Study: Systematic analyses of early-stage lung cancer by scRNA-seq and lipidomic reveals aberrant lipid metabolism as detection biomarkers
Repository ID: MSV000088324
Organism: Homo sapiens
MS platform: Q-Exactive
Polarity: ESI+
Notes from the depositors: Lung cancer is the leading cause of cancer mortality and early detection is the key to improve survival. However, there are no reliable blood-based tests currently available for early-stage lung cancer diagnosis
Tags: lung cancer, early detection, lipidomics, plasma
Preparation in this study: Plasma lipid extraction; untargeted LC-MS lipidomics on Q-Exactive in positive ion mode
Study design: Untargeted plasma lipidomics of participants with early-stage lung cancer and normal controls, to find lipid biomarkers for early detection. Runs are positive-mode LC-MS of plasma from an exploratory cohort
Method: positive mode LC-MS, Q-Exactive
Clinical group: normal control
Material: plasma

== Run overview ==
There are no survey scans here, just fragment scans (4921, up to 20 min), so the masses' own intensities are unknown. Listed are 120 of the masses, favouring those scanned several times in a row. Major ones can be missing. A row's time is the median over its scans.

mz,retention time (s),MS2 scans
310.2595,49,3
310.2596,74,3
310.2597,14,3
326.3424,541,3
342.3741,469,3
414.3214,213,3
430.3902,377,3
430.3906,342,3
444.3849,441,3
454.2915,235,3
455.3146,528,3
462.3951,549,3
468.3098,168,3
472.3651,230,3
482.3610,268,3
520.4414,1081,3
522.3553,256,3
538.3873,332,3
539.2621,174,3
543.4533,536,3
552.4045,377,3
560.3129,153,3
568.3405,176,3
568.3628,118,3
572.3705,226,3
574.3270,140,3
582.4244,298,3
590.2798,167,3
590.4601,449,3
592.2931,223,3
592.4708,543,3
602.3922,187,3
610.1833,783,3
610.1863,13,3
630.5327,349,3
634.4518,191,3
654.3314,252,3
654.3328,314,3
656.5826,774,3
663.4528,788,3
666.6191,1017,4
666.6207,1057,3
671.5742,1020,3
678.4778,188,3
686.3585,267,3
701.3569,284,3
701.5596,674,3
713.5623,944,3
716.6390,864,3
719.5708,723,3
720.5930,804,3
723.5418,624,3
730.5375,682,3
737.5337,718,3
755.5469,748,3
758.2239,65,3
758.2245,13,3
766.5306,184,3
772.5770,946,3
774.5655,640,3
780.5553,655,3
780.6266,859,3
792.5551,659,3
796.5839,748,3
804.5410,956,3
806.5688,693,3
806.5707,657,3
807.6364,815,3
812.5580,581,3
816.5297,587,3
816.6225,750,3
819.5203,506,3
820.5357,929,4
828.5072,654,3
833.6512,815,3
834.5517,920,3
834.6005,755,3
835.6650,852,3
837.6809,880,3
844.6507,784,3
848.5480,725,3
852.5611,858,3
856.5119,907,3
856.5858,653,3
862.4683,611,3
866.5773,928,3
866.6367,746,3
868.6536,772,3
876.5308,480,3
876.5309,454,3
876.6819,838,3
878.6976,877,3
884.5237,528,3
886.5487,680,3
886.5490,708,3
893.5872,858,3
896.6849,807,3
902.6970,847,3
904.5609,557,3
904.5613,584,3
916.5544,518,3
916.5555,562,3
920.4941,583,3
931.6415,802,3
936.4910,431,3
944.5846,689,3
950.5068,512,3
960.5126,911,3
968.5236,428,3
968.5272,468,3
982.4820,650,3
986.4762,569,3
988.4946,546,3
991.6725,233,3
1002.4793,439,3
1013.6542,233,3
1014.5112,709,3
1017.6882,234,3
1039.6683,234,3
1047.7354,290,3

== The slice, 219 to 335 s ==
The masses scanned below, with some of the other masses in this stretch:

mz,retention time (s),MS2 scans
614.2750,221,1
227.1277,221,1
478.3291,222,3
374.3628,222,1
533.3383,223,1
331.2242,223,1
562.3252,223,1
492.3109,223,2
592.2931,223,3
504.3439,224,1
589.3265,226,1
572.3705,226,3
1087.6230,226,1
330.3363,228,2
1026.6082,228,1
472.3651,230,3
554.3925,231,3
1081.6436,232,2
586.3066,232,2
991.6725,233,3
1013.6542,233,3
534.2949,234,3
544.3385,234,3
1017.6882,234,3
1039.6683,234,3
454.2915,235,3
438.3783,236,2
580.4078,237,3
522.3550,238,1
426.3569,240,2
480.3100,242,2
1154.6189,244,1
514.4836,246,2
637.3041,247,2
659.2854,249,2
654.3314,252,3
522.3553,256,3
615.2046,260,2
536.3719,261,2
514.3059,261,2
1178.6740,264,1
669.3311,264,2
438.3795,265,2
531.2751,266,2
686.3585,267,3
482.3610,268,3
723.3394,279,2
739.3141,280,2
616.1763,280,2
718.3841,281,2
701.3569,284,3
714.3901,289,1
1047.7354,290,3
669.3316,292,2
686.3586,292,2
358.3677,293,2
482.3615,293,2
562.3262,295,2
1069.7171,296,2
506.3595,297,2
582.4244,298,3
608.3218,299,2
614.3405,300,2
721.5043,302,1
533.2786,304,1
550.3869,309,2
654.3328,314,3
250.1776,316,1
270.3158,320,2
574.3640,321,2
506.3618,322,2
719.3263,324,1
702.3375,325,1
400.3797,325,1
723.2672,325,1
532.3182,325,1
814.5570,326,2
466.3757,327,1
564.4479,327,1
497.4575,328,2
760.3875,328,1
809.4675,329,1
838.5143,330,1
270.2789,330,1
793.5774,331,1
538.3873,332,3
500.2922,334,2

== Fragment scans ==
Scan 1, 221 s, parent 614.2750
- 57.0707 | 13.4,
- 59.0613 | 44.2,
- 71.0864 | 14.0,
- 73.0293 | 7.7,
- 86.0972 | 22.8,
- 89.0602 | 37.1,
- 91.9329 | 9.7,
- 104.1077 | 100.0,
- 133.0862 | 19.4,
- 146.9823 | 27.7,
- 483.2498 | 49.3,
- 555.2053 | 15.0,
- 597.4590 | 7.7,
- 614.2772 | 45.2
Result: Precursor loses C3H9N to 555.2053. Fragments with one fitting formula: 104.1077 C5H14NO+, 89.0602 C4H9O2+, 86.0972 C5H12N+, 73.0293 C3H5O2+, 71.0864 C5H11+, 59.0613 C2H7N2+, 57.0707 C4H9+. Commonly read as 104.1077 (choline), 89.0602 (polyethylene glycol unit), though other structures fit. No formula scored well. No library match.

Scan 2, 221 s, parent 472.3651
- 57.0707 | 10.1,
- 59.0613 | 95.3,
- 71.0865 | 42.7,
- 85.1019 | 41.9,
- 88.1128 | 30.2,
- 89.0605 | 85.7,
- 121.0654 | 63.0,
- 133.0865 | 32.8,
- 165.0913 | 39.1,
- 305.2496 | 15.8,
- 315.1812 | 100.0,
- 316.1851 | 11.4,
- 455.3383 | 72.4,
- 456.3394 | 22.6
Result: Tentative composition C26H50NO6+.
Fragment ions: 455.3383 C26H47O6+ (loss of NH3) | 315.1812 C16H27O6+ (loss of C10H23N) | 165.0913 C10H13O2+ | 121.0654 C8H9O+ | 85.1019 C6H13+ | 71.0865 C5H11+ | 57.0707 C4H9+

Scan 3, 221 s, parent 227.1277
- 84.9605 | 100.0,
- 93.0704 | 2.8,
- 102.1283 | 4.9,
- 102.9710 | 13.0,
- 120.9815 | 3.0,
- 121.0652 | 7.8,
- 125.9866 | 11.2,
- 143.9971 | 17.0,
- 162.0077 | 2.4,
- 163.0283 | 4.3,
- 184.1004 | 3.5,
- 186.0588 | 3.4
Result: Tentative composition C12H19O4+. Possibly formed in the source. Some main peaks are unassigned, so the spectrum may be mixed.

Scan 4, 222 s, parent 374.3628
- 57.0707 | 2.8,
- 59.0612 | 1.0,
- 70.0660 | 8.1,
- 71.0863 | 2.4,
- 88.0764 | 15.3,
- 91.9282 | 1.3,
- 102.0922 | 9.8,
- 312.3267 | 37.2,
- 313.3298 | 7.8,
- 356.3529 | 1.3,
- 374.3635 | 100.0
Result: Tentatively 2-[hexadecyl-[2-(2-hydroxyethoxy)ethyl]amino]ethanol, CCCCCCCCCCCCCCCCN(CCO)CCOCCO or a related isomer (C22H47NO3, [M+H]+).
Fragment ions: 374.3635 C22H48NO3+ (precursor) | 312.3267 C20H42NO+ (loss of C2H6O2) | 102.0922 C5H12NO+ | 88.0764 C4H10NO+ | 71.0863 C5H11+ | 70.0660 C4H8N+ | 57.0707 C4H9+

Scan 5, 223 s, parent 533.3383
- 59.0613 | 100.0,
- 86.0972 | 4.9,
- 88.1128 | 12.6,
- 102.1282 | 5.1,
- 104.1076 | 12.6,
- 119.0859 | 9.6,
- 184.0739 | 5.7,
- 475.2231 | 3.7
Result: Fragments with one fitting formula: 104.1076 C5H14NO+, 102.1282 C6H16N+, 88.1128 C5H14N+, 59.0613 C2H7N2+. Ranked ion formulas (unconfirmed): C33H45N2O4+ 0.15. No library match.

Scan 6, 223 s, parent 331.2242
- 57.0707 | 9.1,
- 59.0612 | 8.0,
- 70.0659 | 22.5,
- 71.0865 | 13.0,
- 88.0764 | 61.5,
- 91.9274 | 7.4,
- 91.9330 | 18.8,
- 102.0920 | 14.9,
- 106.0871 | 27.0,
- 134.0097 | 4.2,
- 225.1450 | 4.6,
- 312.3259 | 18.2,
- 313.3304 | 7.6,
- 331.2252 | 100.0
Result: Tentative composition C16H31N2O5+. This spectrum alone may not be enough to confirm it.
Structure candidates for C16H30N2O5 [M+H]+, most likely first: CCCCCCCCCC(O)CC(=O)NCC(=O)NCC(=O)O (in silico), p=0.11 | none of these, p=0.89
Fragment ions: 331.2252 C16H31N2O5+ (precursor) | 225.1450 C8H21N2O5+ (loss of C8H10) | 134.0097 C3H4NO5+ (loss of C13H27N) | 106.0871 C4H12NO2+ | 102.0920 C5H12NO+ | 88.0764 C4H10NO+ | 71.0865 C5H11+ | 70.0659 C4H8N+ | 59.0612 C2H7N2+ | 57.0707 C4H9+

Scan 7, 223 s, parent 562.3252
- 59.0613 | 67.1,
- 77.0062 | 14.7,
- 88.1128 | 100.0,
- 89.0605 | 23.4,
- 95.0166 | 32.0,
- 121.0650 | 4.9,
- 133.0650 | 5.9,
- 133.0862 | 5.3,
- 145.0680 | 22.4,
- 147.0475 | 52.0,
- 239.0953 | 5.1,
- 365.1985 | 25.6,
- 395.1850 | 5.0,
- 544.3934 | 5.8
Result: Tentative composition C27H48NO11+. This spectrum alone may not be enough to confirm it. Some main peaks are unassigned, so the spectrum may be mixed.

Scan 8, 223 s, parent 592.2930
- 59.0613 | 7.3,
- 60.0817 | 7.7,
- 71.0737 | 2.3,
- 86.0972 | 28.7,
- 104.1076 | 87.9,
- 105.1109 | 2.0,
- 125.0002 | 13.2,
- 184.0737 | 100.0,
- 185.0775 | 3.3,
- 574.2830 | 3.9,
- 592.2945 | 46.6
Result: Fragments with one fitting formula: 104.1076 C5H14NO+, 86.0972 C5H12N+, 60.0817 C3H10N+, 59.0613 C2H7N2+. Commonly read as 104.1076 (choline), though other structures fit. No formula scored well. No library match.

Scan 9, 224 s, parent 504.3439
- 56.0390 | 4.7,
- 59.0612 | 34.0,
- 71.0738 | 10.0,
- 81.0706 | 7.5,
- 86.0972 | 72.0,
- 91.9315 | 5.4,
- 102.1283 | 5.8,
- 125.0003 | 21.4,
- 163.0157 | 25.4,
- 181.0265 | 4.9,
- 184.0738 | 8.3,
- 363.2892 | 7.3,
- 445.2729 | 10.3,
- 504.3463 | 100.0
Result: Tentative composition C26H51NO6P+. A better scan would help confirm this.
Fragment ions: 504.3463 C26H51NO6P+ (precursor) | 445.2729 C23H42O6P+ (loss of C3H9N) | 363.2892 C23H39O3+ | 181.0265 C5H10O5P+ | 163.0157 C5H8O4P+ | 125.0003 C2H6O4P+ | 102.1283 C6H16N+ | 86.0972 C5H12N+ | 81.0706 C6H9+

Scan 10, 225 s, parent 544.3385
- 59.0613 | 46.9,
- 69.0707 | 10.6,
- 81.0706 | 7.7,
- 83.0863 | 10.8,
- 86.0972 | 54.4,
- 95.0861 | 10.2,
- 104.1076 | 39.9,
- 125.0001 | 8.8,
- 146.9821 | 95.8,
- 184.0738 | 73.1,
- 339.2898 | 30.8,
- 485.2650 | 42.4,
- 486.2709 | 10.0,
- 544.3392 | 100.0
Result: Tentative composition C26H52NNaO7P+. Likely class: Glycerophospholipids.
Fragment ions: 544.3392 C26H52NNaO7P+ (precursor) | 485.2650 C23H43NaO7P+ (loss of C3H9N) | 146.9821 C2H5NaO4P+ | 104.1076 C5H14NO+ | 95.0861 C7H11+ | 86.0972 C5H12N+ | 83.0863 C6H11+ | 81.0706 C6H9+ | 69.0707 C5H9+

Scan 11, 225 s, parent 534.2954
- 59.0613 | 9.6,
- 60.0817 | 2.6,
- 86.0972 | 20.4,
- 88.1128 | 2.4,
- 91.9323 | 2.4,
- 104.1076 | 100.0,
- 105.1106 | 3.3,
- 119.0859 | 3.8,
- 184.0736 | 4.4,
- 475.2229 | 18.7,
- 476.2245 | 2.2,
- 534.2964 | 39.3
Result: Likely the lipid LPC 16:0 (C24H50NO7P, [M+K]+).
Fragment ions: 534.2964 C24H50KNO7P+ (precursor) | 475.2229 C21H41KO7P+ (loss of C3H9N) | 104.1076 C5H14NO+ | 86.0972 C5H12N+

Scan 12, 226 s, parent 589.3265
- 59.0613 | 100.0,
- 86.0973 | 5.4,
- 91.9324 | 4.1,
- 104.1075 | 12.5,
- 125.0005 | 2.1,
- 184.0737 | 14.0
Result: Fragments with one fitting formula: 104.1075 C5H14NO+, 86.0973 C5H12N+, 59.0613 C2H7N2+. No formula scored well. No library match.

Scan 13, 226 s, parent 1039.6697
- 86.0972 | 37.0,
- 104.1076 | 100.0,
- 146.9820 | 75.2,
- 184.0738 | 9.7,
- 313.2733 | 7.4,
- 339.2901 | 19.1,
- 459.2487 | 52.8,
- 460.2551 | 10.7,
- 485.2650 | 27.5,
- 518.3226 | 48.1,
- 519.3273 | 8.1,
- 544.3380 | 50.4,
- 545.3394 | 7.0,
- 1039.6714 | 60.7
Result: Likely the lipid LPC 18:2 (C26H50NO7P, [2M+H]+). Another ion of the same compound would help confirm this.
Fragment ions: 1039.6714 C52H101N2O14P2+ (precursor) | 339.2901 C21H39O3+ | 313.2733 C19H37O3+ | 104.1076 C5H14NO+ | 86.0972 C5H12N+

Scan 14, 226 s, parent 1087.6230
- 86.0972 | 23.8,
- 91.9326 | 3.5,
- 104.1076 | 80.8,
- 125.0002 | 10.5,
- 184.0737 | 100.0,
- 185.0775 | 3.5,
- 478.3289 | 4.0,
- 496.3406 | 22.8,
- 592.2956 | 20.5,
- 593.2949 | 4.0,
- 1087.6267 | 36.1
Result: Fragments with one fitting formula: 104.1076 C5H14NO+, 86.0972 C5H12N+. Commonly read as 104.1076 (choline), though other structures fit. No formula scored well. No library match.

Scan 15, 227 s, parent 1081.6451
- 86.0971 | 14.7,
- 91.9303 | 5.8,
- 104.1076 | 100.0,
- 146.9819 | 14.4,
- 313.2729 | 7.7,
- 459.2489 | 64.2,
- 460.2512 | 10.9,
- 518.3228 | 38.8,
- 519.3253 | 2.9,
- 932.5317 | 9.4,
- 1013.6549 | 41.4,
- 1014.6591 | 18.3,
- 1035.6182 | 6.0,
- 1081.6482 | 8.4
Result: Fragments with one fitting formula: 104.1076 C5H14NO+, 86.0971 C5H12N+. Commonly read as 104.1076 (choline), though other structures fit. No formula scored well. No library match.

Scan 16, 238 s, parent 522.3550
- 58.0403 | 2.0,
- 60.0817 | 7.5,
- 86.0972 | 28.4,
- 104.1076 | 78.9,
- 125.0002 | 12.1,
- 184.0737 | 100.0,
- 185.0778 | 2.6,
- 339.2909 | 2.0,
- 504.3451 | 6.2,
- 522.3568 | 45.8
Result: Fragments are those of a lysophosphatidylcholine. Mass fits LPC 18:1, C26H52NO7P, as [M+H]+. The chain is known only by its carbons and double bonds.
Fragment ions: 522.3568 C26H53NO7P+ (precursor) | 504.3451 C26H51NO6P+ (loss of H2O) | 125.0002 C2H6O4P+ | 104.1076 C5H14NO+ | 86.0972 C5H12N+ | 60.0817 C3H10N+

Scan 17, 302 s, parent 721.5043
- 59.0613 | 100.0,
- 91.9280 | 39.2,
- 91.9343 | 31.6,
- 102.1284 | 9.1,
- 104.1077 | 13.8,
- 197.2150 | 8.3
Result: Fragments with one fitting formula: 104.1077 C5H14NO+, 102.1284 C6H16N+, 59.0613 C2H7N2+. No formula scored well. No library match.

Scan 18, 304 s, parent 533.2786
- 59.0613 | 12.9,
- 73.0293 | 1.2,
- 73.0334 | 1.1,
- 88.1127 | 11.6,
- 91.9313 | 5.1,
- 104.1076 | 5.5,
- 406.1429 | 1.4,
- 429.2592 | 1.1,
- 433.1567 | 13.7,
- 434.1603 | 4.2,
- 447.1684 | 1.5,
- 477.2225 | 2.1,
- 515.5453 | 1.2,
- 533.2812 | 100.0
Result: Ion C35H37N2O3+, likely [M+H]+ of C35H36N2O3; structure open.
Fragment ions: 533.2812 C35H37N2O3+ (precursor) | 477.2225 C31H29N2O3+ (loss of C4H8) | 433.1567 C28H21N2O3+ (loss of C7H16) | 406.1429 C27H20NO3+ (loss of C8H17N) | 104.1076 C5H14NO+ | 88.1127 C5H14N+ | 73.0293 C3H5O2+ | 59.0613 C2H7N2+

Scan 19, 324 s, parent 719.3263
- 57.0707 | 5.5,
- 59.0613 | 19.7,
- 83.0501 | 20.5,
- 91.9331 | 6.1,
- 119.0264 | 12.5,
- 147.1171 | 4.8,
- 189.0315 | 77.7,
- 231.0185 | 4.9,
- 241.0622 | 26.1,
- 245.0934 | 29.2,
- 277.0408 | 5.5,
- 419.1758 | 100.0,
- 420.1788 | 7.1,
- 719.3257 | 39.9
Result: Fragments with one fitting formula: 59.0613 C2H7N2+, 57.0707 C4H9+. No formula scored well. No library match.

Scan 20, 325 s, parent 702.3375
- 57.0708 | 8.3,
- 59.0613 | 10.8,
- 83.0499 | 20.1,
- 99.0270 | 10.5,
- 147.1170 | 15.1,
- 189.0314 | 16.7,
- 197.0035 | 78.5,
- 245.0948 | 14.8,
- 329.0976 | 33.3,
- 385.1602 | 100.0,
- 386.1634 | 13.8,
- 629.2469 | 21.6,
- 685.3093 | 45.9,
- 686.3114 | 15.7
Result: Ranked ion formulas (unconfirmed): C40H46F2N3O6+ 0.73; C34H48N5O11+ 0.12. Under C40H46F2N3O6+: peaks explained: 685.3093 C40H43F2N2O6+, 629.2469 C36H35F2N2O6+, 147.1170 C11H15+, 99.0270 C2H5F2O2+, 83.0499 C5H7O+, 59.0613 C2H7N2+, 57.0708 C4H9+. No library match.

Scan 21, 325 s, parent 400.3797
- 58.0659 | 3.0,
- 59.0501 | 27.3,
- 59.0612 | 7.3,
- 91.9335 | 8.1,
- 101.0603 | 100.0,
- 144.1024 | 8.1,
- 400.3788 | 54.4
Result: Tentative composition C24H50NO3+.
Fragment ions: 400.3788 C24H50NO3+ (precursor) | 144.1024 C7H14NO2+ | 101.0603 C5H9O2+ | 59.0501 C3H7O+

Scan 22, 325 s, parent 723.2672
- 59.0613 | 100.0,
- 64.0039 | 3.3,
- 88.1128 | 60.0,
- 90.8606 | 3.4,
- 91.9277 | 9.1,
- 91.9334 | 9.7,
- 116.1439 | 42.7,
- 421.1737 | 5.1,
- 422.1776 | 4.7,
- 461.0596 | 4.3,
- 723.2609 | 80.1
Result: Fragments with one fitting formula: 116.1439 C7H18N+, 88.1128 C5H14N+, 59.0613 C2H7N2+. No formula scored well. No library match.

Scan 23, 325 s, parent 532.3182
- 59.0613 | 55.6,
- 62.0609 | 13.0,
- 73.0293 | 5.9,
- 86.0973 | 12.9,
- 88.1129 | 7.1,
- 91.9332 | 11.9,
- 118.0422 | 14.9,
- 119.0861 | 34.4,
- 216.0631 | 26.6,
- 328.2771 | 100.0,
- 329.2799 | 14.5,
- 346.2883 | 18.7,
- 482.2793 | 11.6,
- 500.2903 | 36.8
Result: Fragments with one fitting formula: 119.0861 C9H11+, 88.1129 C5H14N+, 86.0973 C5H12N+, 73.0293 C3H5O2+, 62.0609 C2H8NO+, 59.0613 C2H7N2+. Ranked ion formulas (unconfirmed): C32H42N3O4+ 0.11. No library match.

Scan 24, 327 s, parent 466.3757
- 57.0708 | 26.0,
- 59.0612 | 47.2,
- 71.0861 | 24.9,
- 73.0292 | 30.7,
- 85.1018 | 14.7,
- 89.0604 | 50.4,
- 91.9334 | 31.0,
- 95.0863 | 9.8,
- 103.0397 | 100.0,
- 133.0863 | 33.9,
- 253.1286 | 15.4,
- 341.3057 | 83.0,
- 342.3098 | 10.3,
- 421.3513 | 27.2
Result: Fragments with one fitting formula: 103.0397 C4H7O3+, 95.0863 C7H11+, 89.0604 C4H9O2+, 85.1018 C6H13+, 73.0292 C3H5O2+, 71.0861 C5H11+, 59.0612 C2H7N2+, 57.0708 C4H9+. Commonly read as 89.0604 (polyethylene glycol unit), though other structures fit. Ranked ion formulas (unconfirmed): C24H52NO7+ 0.35. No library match.

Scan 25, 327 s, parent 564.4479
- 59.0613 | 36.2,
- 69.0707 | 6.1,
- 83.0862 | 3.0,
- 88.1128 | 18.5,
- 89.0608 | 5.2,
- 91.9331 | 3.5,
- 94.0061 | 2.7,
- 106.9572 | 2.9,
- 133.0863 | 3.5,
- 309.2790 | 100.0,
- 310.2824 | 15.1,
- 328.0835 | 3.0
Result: Likely CCCCCCCCC=CCCCCCCCC(=O)OCCOCCOCCOCCOCCOCCO or a close isomer (C30H58O8, [M+NH4]+). Likely class: Fatty Acyls.
Fragment ions: 309.2790 C20H37O2+ | 69.0707 C5H9+

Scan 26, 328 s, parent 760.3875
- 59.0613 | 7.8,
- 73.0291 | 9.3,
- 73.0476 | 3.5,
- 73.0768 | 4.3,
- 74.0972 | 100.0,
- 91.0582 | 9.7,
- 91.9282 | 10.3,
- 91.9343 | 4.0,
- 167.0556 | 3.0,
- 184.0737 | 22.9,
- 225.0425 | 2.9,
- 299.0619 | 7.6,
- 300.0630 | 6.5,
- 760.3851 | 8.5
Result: Fragments with one fitting formula: 74.0972 C4H12N+, 73.0291 C3H5O2+, 59.0613 C2H7N2+. No formula scored well. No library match.

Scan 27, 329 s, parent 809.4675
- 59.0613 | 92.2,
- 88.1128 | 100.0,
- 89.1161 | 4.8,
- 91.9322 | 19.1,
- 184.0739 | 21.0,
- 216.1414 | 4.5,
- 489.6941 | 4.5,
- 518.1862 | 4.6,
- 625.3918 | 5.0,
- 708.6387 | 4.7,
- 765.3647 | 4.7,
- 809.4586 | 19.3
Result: Fragments with one fitting formula: 88.1128 C5H14N+, 59.0613 C2H7N2+. No formula scored well. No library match.

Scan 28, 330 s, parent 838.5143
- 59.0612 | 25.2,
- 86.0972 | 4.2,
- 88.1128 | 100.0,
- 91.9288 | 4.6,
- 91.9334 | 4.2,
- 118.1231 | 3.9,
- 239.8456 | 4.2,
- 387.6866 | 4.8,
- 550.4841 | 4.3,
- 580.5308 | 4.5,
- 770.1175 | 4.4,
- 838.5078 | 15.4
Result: Fragments with one fitting formula: 88.1128 C5H14N+, 59.0612 C2H7N2+. No formula scored well. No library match.

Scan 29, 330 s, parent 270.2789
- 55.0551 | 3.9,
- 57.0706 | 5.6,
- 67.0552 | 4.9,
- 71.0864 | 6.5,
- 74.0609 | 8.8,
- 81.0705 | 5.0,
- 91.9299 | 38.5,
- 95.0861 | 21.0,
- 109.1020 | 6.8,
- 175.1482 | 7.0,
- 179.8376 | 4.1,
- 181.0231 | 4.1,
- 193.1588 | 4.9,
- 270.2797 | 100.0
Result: Ion C17H36NO+, likely [M+H]+ of C17H35NO; structure open.
Fragment ions: 270.2797 C17H36NO+ (precursor) | 109.1020 C8H13+ | 95.0861 C7H11+ | 81.0705 C6H9+ | 74.0609 C3H8NO+ (loss of C14H28) | 71.0864 C5H11+ (loss of C12H25NO) | 67.0552 C5H7+ | 57.0706 C4H9+ | 55.0551 C4H7+

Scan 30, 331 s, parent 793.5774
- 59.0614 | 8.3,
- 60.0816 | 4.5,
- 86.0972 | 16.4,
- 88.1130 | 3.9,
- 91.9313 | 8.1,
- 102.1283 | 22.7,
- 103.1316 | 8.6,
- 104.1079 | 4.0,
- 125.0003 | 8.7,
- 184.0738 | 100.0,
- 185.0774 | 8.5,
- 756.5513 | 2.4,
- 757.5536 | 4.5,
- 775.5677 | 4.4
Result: Fragments with one fitting formula: 102.1283 C6H16N+, 86.0972 C5H12N+, 59.0614 C2H7N2+. No formula scored well. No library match.

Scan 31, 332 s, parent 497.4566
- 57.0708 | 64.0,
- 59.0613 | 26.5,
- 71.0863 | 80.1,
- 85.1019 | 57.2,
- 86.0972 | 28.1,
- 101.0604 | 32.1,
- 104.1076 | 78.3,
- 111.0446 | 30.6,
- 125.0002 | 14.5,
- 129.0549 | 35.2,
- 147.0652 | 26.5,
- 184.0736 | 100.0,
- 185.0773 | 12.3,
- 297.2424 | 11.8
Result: Fragments with one fitting formula: 104.1076 C5H14NO+, 86.0972 C5H12N+, 85.1019 C6H13+, 71.0863 C5H11+, 59.0613 C2H7N2+, 57.0708 C4H9+. Commonly read as 104.1076 (choline), though other structures fit. No formula scored well. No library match.

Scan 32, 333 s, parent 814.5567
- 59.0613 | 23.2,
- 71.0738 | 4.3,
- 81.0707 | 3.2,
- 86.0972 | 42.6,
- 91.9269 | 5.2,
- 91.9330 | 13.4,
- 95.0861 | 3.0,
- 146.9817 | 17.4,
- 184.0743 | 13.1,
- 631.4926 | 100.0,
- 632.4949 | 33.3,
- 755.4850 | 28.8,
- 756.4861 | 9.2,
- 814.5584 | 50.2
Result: Likely the lipid PC 34:1;O2 (C42H82NO10P, [M+Na]+).
Fragment ions: 814.5584 C42H82NNaO10P+ (precursor) | 755.4850 C39H73NaO10P+ (loss of C3H9N) | 146.9817 C2H5NaO4P+ | 86.0972 C5H12N+

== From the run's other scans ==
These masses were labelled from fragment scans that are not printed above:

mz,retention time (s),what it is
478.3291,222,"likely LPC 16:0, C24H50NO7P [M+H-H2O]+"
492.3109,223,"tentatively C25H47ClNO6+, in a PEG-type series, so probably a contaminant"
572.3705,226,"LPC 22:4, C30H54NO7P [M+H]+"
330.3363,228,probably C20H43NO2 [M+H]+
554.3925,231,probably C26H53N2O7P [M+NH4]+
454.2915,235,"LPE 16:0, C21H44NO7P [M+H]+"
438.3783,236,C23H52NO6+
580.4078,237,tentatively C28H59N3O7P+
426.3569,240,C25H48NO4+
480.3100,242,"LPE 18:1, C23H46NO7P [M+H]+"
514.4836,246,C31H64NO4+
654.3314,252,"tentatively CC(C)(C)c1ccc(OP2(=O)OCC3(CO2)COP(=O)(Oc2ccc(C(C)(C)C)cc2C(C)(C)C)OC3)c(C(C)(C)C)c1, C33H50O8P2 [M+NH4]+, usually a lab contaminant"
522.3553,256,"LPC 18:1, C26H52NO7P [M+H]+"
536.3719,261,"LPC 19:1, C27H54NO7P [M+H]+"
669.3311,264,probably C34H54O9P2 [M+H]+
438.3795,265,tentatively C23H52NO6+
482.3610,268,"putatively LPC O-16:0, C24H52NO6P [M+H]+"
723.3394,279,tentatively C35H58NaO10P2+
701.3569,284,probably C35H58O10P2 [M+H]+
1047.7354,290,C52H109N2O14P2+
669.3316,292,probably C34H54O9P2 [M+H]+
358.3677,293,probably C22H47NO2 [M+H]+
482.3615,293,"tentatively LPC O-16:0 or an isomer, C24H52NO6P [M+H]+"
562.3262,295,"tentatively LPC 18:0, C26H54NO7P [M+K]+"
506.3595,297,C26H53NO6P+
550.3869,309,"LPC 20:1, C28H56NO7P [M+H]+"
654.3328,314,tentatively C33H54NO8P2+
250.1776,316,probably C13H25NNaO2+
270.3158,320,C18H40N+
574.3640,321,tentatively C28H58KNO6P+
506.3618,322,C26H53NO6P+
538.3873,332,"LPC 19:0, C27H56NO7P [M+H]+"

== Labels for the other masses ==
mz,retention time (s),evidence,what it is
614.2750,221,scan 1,unknown
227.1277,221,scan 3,tentatively C12H19O4+ (the spectrum may be mixed)
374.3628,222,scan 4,"tentatively 2-[hexadecyl-[2-(2-hydroxyethoxy)ethyl]amino]ethanol or an isomer, C22H47NO3 [M+H]+, usually a lab contaminant"
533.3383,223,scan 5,unknown
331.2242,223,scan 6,tentatively C16H31N2O5+
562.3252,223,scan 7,tentatively C27H48NO11+ (the spectrum may be mixed)
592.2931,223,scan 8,unknown
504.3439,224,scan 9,tentatively C26H51NO6P+
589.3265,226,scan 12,unknown
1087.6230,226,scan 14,unknown
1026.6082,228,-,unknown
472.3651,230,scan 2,tentatively C26H50NO6+
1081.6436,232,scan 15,unknown
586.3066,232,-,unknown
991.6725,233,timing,probably [2M+H]+ of the molecule that gives 534.2949 (likely LPC 16:0)
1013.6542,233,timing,probably [2M+Na]+ of the molecule that gives 534.2949 (likely LPC 16:0)
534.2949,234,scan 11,"likely LPC 16:0, C24H50NO7P [M+K]+"
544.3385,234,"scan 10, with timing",probably [M+Na]+ of the molecule that gives 522.3550 (LPC 18:1)
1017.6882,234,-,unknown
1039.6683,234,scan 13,"likely LPC 18:2, C26H50NO7P [2M+H]+"
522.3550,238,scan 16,"LPC 18:1, C26H52NO7P [M+H]+"
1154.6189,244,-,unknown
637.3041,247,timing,"probably [M+H]+ of the molecule that gives 654.3314 (C33H50O8P2), usually a lab contaminant"
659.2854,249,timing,"probably [M+Na]+ of the molecule that gives 654.3314 (C33H50O8P2), usually a lab contaminant"
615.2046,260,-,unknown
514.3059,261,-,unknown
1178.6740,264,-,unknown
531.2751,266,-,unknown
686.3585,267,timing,probably [M+NH4]+ of the molecule that gives 669.3311 (C34H54O9P2)
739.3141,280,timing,probably [M+K]+ of the molecule that gives 701.3569 (C35H58O10P2)
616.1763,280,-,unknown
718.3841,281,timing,probably [M+NH4]+ of the molecule that gives 701.3569 (C35H58O10P2)
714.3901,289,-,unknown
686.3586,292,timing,probably [M+NH4]+ of the molecule that gives 669.3316 (C34H54O9P2)
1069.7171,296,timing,probably [2M+Na]+ of the molecule that gives 562.3262 (tentatively LPC 18:0)
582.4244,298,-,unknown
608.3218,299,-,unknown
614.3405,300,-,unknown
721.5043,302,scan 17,unknown
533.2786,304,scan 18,probably C35H36N2O3 [M+H]+
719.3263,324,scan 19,unknown
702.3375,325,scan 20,unknown
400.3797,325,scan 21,tentatively C24H50NO3+
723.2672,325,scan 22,unknown
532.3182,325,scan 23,unknown
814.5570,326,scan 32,"likely PC 34:1;O2, C42H82NO10P [M+Na]+"
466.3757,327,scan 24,unknown
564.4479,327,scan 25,"likely CCCCCCCCC=CCCCCCCCC(=O)OCCOCCOCCOCCOCCOCCO or an isomer, C30H58O8 [M+NH4]+, usually a lab contaminant"
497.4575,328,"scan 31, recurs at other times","unknown (perhaps background, or a peak's tail)"
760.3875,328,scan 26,unknown
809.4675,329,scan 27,unknown
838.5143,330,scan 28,unknown
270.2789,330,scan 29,probably C17H35NO [M+H]+
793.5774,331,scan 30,unknown
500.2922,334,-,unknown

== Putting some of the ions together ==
- At 234 s, 3 masses probably come from one molecule, likely LPC 16:0 (C24H50NO7P): 534.2949 [M+K]+, 991.6725 [2M+H]+ and 1013.6542 [2M+Na]+.
- At 238 s, 2 masses probably come from one molecule, LPC 18:1 (C26H52NO7P): 522.3550 [M+H]+ and 544.3385 [M+Na]+.
- At 252 s, 3 masses probably come from one molecule, tentatively CC(C)(C)c1ccc(OP2(=O)OCC3(CO2)COP(=O)(Oc2ccc(C(C)(C)C)cc2C(C)(C)C)OC3)c(C(C)(C)C)c1 (C33H50O8P2), usually a lab contaminant: 654.3314 [M+NH4]+, 637.3041 [M+H]+ and 659.2854 [M+Na]+.
- At 264 s, 2 masses probably come from one molecule, C34H54O9P2: 669.3311 [M+H]+ and 686.3585 [M+NH4]+.
- At 284 s, 3 masses probably come from one molecule, C35H58O10P2: 701.3569 [M+H]+, 718.3841 [M+NH4]+ and 739.3141 [M+K]+.
- At 292 s, 2 masses probably come from one molecule, C34H54O9P2: 669.3316 [M+H]+ and 686.3586 [M+NH4]+.
- At 295 s, 2 masses probably come from one molecule, tentatively LPC 18:0 (C26H54NO7P): 562.3262 [M+K]+ and 1069.7171 [2M+Na]+.